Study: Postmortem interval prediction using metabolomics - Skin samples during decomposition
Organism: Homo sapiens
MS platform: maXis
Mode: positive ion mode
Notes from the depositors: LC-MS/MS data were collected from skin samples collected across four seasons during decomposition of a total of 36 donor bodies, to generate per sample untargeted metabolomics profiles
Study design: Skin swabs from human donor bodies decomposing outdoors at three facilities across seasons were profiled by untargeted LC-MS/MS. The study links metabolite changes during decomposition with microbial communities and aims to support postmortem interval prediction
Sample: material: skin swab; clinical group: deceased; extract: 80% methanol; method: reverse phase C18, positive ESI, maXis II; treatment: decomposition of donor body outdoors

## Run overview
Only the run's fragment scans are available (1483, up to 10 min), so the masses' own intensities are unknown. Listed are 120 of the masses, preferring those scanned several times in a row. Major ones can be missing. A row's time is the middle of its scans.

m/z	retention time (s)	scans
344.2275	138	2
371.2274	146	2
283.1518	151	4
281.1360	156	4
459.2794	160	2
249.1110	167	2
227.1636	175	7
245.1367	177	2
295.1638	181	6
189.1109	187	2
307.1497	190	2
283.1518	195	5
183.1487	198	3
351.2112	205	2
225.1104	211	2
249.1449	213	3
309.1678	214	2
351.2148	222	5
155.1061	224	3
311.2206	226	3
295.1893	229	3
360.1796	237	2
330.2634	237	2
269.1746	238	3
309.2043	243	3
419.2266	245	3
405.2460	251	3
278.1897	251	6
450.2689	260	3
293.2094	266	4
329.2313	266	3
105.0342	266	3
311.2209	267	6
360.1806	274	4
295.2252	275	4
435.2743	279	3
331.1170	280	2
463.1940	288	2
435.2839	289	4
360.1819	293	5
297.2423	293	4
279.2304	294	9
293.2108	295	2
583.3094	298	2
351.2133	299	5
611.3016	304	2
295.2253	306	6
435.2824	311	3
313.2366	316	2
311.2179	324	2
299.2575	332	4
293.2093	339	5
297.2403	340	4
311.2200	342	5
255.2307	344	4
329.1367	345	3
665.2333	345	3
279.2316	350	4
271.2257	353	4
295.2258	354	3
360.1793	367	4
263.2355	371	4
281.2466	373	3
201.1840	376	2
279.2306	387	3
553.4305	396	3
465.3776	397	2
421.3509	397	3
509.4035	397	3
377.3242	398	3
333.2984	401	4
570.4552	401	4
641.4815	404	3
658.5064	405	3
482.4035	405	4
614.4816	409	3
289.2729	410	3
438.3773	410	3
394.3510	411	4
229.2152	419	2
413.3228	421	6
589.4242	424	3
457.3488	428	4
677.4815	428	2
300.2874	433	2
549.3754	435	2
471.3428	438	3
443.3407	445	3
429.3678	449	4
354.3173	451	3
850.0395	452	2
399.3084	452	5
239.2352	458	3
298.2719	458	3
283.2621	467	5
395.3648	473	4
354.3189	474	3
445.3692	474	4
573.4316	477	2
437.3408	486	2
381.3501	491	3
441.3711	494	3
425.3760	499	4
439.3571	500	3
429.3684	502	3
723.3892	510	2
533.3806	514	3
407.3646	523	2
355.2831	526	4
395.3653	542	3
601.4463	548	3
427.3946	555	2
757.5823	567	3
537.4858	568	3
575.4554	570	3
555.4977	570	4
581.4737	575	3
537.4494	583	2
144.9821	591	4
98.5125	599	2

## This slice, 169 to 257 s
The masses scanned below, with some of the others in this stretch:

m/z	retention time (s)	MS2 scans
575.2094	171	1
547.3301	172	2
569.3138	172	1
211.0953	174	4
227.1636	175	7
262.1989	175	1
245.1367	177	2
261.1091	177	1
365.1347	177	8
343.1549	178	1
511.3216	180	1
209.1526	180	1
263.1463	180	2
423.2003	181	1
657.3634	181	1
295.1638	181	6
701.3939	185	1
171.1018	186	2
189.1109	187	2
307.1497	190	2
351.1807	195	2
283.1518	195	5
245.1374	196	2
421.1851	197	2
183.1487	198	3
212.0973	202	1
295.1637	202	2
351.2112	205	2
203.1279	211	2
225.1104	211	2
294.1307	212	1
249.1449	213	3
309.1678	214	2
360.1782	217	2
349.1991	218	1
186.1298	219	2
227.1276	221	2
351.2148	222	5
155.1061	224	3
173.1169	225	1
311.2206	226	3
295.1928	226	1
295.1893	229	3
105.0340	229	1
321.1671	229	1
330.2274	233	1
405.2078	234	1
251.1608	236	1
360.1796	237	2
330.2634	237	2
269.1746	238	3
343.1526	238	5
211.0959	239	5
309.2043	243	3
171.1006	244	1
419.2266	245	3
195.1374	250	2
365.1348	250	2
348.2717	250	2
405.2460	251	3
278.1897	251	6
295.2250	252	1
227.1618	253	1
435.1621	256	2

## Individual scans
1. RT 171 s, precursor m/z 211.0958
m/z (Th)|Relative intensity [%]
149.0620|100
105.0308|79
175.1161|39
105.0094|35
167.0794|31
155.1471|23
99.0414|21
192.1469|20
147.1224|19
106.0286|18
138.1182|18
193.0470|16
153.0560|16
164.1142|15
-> The ion is C11H15O4+. This scan alone may not settle the call. Some main peaks are unassigned, so the spectrum may be mixed.

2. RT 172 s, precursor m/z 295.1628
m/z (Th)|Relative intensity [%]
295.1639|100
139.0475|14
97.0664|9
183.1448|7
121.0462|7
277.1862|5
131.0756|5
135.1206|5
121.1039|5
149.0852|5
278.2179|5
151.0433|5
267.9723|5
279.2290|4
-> Low-mass fragments fit 97.0664 C6H9O+.

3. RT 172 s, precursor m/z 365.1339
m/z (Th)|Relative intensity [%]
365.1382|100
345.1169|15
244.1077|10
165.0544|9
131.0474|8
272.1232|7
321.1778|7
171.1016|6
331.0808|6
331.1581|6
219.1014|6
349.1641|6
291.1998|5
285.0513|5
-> The ion is C20H22NaO5+. Another ion of the same compound would help confirm this.

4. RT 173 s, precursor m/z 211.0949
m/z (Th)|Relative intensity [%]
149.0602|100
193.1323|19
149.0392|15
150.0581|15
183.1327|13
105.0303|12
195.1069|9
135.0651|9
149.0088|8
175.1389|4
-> Likely 2-(2-Hydroxyethoxy)ethyl benzoate, O=C(OCCOCCO)c1ccccc1 (C11H14O4, [M+H]+). (p = 0.77). Class: Benzene and substituted derivatives. This scan alone may not settle the call.
Ranked candidates for C11H14O4 [M+H]+:
  2-(2-Hydroxyethoxy)ethyl benzoate, O=C(OCCOCCO)c1ccccc1 (0.77)
  something else (0.23)
Fragment ions:
  135.0651 C5H11O4+ loss of C6H4
  149.0602 C9H9O2+ loss of C2H6O2

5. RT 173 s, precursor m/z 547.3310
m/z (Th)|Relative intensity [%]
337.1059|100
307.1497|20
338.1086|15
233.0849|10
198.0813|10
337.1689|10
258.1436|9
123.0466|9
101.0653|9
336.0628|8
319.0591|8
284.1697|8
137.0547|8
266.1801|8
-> The ion is C24H51O13+. This scan alone may not settle the call. Some main peaks are unassigned, so the spectrum may be mixed.

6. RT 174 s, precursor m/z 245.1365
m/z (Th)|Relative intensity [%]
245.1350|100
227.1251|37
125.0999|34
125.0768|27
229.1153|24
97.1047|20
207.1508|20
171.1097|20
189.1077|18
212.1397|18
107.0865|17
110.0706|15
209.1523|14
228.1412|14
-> Neutral losses: H2O to 227.1251. Low-mass fragments fit 107.0865 C8H11+.

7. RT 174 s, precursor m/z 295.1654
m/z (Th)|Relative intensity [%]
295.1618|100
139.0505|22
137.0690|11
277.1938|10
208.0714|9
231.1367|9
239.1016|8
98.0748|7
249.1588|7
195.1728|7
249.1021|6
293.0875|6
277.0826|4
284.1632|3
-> Neutral losses: CH2O2 to 249.1588, C4H8 to 239.1016.

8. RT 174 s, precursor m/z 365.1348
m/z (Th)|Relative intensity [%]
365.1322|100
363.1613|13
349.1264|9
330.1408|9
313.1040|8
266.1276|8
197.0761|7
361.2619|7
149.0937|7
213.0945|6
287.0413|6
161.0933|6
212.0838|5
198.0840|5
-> Tentative composition C20H22NaO5+. Another ion of the same compound would help confirm this.

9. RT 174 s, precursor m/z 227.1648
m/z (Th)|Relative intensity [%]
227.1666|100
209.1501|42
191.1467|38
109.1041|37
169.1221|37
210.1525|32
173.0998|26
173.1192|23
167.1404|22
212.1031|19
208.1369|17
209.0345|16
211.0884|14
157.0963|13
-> The ion is C13H23O3+. This scan alone may not settle the call. Some main peaks are unassigned, so the spectrum may be mixed.

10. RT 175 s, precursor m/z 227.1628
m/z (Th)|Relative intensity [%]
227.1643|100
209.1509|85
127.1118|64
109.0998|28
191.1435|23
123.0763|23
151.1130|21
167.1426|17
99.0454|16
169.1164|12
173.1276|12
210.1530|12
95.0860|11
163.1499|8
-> C13H23O3+; most likely C13H22O3 as [M+H]+. No structure assigned. (p = 0.93).
Fragment ions:
  95.0860 C7H11+ loss of C6H12O3
  99.0454 C5H7O2+ loss of C8H16O
  109.0998 C8H13+ loss of C5H10O3
  127.1118 C8H15O+ loss of C5H8O2
  151.1130 C10H15O+ loss of C3H8O2
  163.1499 C12H19+ loss of CH2O2 + H2O
  167.1426 C11H19O+ loss of C2H4O2
  191.1435 C13H19O+ loss of 2 H2O
  227.1643 C13H23O3+ precursor

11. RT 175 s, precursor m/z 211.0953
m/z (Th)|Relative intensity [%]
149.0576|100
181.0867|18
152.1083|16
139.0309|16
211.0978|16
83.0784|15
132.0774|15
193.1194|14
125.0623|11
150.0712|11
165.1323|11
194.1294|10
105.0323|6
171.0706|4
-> The ion is C11H15O4+. This scan alone may not settle the call. Some main peaks are unassigned, so the spectrum may be mixed.

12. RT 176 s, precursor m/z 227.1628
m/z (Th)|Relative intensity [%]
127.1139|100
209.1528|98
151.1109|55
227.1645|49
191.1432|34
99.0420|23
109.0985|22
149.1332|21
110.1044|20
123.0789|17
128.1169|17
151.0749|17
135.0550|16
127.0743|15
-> C13H23O3+; most likely C13H22O3 as [M+H]+. No structure assigned.

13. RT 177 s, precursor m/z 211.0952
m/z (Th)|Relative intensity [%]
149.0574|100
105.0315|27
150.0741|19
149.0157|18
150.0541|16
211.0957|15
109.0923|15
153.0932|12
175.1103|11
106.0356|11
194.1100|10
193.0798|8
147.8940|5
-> The ion is C11H15O4+. This scan alone may not settle the call. Some main peaks are unassigned, so the spectrum may be mixed.

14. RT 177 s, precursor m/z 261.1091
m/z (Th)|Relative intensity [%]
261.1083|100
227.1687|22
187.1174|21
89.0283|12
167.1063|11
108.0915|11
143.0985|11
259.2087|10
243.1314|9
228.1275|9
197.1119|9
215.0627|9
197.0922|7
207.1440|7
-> Tentative composition C13H18NaO4+. Another ion of the same compound would help confirm this.

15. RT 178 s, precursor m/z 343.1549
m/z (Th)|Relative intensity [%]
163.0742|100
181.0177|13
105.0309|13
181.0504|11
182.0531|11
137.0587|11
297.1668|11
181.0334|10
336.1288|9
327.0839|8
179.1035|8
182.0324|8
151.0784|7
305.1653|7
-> Likely Di(propylene glycol) dibenzoate, CC(COCC(C)OC(=O)c1ccccc1)OC(=O)c1ccccc1 or a close isomer (C20H22O5, [M+H]+). This scan alone may not settle the call. (p = 0.70).
Ranked candidates for C20H22O5 [M+H]+:
  Di(propylene glycol) dibenzoate, CC(COCC(C)OC(=O)c1ccccc1)OC(=O)c1ccccc1 (0.35)
  2-(2-benzoyloxypropoxy)propyl benzoate, CC(COC(=O)c1ccccc1)OCC(C)OC(=O)c1ccccc1 (0.03)
  something else (0.62)
Fragment ions:
  137.0587 C8H9O2+
  163.0742 C10H11O2+ loss of C10H12O3
  181.0504 C9H9O4+ loss of C11H14O

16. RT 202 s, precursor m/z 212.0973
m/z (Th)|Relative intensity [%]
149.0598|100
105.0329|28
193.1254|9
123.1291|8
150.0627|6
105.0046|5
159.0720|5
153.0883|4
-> [M+H]+ of C11H14O4; best candidate, uncertain: 2-(2-Hydroxyethoxy)ethyl benzoate, O=C(OCCOCCO)c1ccccc1. What was isolated is the M+1 isotope of that ion. (p = 0.52)

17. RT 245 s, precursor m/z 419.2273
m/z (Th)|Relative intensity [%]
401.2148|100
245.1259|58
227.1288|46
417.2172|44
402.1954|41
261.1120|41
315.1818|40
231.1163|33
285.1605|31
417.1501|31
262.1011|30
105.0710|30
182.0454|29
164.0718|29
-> Tentative composition C20H35O9+. This scan alone may not settle the call.

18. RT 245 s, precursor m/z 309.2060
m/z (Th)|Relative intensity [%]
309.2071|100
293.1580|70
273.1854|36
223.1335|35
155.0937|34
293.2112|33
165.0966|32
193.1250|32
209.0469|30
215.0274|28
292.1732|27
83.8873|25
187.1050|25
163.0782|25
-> Tentative composition C18H29O4+. This scan alone may not settle the call. Some main peaks are unassigned, so the spectrum may be mixed.

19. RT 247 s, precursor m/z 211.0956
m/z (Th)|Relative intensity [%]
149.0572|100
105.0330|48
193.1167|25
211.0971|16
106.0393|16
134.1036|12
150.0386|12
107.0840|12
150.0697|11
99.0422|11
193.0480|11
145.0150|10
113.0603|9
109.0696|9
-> Tentative composition C11H15O4+. This scan alone may not settle the call. Some main peaks are unassigned, so the spectrum may be mixed.

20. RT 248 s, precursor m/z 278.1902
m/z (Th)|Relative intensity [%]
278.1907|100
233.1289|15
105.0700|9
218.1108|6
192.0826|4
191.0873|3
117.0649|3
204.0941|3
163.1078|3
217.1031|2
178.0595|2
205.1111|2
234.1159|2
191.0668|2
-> The ion is C20H24N+.

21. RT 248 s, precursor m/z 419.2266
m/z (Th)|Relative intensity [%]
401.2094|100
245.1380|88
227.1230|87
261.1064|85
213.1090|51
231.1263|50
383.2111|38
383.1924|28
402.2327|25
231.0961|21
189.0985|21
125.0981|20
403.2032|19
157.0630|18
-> Tentative composition C20H35O9+. This scan alone may not settle the call. Some main peaks are unassigned, so the spectrum may be mixed.

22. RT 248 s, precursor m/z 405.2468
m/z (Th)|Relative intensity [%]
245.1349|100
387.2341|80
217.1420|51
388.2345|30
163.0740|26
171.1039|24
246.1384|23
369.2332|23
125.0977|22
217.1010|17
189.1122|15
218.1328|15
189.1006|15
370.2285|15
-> The ion is C20H37O8+. This scan alone may not settle the call. Some main peaks are unassigned, so the spectrum may be mixed.

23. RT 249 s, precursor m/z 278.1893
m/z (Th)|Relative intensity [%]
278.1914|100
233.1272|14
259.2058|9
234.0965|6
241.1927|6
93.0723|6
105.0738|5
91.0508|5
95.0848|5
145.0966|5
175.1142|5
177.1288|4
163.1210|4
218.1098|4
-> The ion is C20H24N+. This scan alone may not settle the call.

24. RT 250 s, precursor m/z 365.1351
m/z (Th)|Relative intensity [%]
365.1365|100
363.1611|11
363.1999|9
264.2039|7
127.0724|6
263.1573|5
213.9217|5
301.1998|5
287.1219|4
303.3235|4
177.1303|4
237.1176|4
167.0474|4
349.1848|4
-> Tentative composition C20H22NaO5+. Another ion of the same compound would help confirm this.

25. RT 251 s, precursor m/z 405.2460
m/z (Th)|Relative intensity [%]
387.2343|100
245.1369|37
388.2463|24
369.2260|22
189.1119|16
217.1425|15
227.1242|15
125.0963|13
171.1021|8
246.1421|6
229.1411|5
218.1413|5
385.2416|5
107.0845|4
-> Tentative composition C20H37O8+.
Fragment ions:
  107.0845 C8H11+
  125.0963 C8H13O+
  171.1021 C9H15O3+
  189.1119 C9H17O4+
  217.1425 C11H21O4+ loss of C9H16O4
  229.1411 C12H21O4+ loss of C8H16O4
  245.1369 C12H21O5+ loss of C8H16O3
  369.2260 C20H33O6+ loss of 2 H2O
  387.2343 C20H35O7+ loss of H2O

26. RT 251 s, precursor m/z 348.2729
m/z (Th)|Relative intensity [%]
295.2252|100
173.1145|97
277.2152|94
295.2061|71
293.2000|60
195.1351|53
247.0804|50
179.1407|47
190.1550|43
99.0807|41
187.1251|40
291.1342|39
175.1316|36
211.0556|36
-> Tentative composition C18H38NO5+. Some main peaks are unassigned, so the spectrum may be mixed.

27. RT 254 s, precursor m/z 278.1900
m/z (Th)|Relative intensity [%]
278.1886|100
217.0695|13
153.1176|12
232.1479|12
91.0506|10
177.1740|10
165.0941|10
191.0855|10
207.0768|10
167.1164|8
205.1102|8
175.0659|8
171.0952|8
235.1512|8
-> Tentative composition C20H24N+. This scan alone may not settle the call.

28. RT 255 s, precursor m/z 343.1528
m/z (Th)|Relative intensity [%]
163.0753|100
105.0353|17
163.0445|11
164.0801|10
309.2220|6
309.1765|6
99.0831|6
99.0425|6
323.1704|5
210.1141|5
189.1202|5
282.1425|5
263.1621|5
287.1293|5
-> Likely Di(propylene glycol) dibenzoate, CC(COCC(C)OC(=O)c1ccccc1)OC(=O)c1ccccc1 or a close isomer (C20H22O5, [M+H]+). (p = 0.75).
Ranked candidates for C20H22O5 [M+H]+:
  Di(propylene glycol) dibenzoate, CC(COCC(C)OC(=O)c1ccccc1)OC(=O)c1ccccc1 (0.43)
  3-(3-benzoyloxypropoxy)propyl benzoate, O=C(OCCCOCCCOC(=O)c1ccccc1)c1ccccc1 (0.05)
  2-(2-benzoyloxypropoxy)propyl benzoate, CC(COC(=O)c1ccccc1)OCC(C)OC(=O)c1ccccc1 (0.04)
  something else (0.48)
Fragment ions:
  99.0425 C5H7O2+
  105.0353 C7H5O+
  163.0753 C10H11O2+ loss of C10H12O3
  287.1293 C17H19O4+ loss of C3H4O

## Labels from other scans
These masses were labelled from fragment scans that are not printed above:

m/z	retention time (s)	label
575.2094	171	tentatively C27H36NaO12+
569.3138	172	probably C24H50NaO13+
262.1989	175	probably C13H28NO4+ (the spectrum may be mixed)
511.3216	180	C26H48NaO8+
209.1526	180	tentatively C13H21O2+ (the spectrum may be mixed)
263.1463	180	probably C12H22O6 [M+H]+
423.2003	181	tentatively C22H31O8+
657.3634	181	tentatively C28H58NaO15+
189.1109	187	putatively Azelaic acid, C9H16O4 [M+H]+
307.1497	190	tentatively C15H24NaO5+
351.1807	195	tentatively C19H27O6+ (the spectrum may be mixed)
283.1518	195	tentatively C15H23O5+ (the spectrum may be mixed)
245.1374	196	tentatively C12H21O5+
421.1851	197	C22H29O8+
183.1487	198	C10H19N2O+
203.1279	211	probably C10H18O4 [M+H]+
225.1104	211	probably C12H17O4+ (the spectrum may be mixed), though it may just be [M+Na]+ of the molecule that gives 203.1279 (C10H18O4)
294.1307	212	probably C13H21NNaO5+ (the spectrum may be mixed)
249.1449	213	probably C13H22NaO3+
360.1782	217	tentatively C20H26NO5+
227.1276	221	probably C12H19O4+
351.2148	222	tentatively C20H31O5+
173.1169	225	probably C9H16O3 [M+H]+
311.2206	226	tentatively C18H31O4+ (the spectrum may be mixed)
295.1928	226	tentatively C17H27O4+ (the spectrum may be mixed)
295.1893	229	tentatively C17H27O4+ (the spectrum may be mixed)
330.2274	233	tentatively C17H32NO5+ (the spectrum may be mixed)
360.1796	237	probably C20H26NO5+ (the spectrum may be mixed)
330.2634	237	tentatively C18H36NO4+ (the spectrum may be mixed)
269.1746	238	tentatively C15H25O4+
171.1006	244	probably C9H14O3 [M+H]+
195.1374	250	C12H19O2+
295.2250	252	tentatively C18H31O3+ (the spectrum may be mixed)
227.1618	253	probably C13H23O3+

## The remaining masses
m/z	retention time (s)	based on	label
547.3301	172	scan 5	probably C24H51O13+ (the spectrum may be mixed)
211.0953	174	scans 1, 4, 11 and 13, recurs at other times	likely 2-(2-Hydroxyethoxy)ethyl benzoate, C11H14O4 [M+H]+, usually a lab contaminant (perhaps background, or a peak's tail)
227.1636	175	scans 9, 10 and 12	probably C13H22O3 [M+H]+
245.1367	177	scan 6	not assigned
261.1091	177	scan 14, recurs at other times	tentatively C13H18NaO4+ (perhaps background, or a peak's tail)
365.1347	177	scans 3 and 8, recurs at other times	probably C20H22NaO5+ (perhaps background, or a peak's tail)
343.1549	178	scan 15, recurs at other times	likely Di(propylene glycol) dibenzoate or an isomer, C20H22O5 [M+H]+, usually a lab contaminant (perhaps background, or a peak's tail)
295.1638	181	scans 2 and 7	not assigned
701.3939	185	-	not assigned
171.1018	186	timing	probably [M+H-H2O]+ of the molecule that gives 189.1109 (putatively Azelaic acid)
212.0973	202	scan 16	perhaps an isotope peak of C11H15O4+
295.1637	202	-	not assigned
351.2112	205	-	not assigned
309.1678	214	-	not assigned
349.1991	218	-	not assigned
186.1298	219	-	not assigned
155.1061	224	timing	probably [M+H-H2O]+ of the molecule that gives 173.1169 (C9H16O3)
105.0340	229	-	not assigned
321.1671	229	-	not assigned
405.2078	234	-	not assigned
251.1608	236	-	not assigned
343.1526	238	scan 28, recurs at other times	likely Di(propylene glycol) dibenzoate or an isomer, C20H22O5 [M+H]+, usually a lab contaminant (perhaps background, or a peak's tail)
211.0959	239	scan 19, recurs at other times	tentatively C11H15O4+ (the spectrum may be mixed) (perhaps background, or a peak's tail)
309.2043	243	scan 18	tentatively C18H29O4+ (the spectrum may be mixed)
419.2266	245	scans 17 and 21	tentatively C20H35O9+
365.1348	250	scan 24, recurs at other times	tentatively C20H22NaO5+ (perhaps background, or a peak's tail)
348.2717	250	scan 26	tentatively C18H38NO5+ (the spectrum may be mixed)
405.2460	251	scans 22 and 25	probably C20H37O8+ (the spectrum may be mixed)
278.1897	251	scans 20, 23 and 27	probably C20H24N+
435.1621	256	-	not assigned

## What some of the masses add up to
- At 187 s, 2 masses probably come from one molecule, putatively Azelaic acid (C9H16O4): 189.1109 [M+H]+ and 171.1018 [M+H-H2O]+.
- At 225 s, 2 masses probably come from one molecule, C9H16O3: 173.1169 [M+H]+ and 155.1061 [M+H-H2O]+.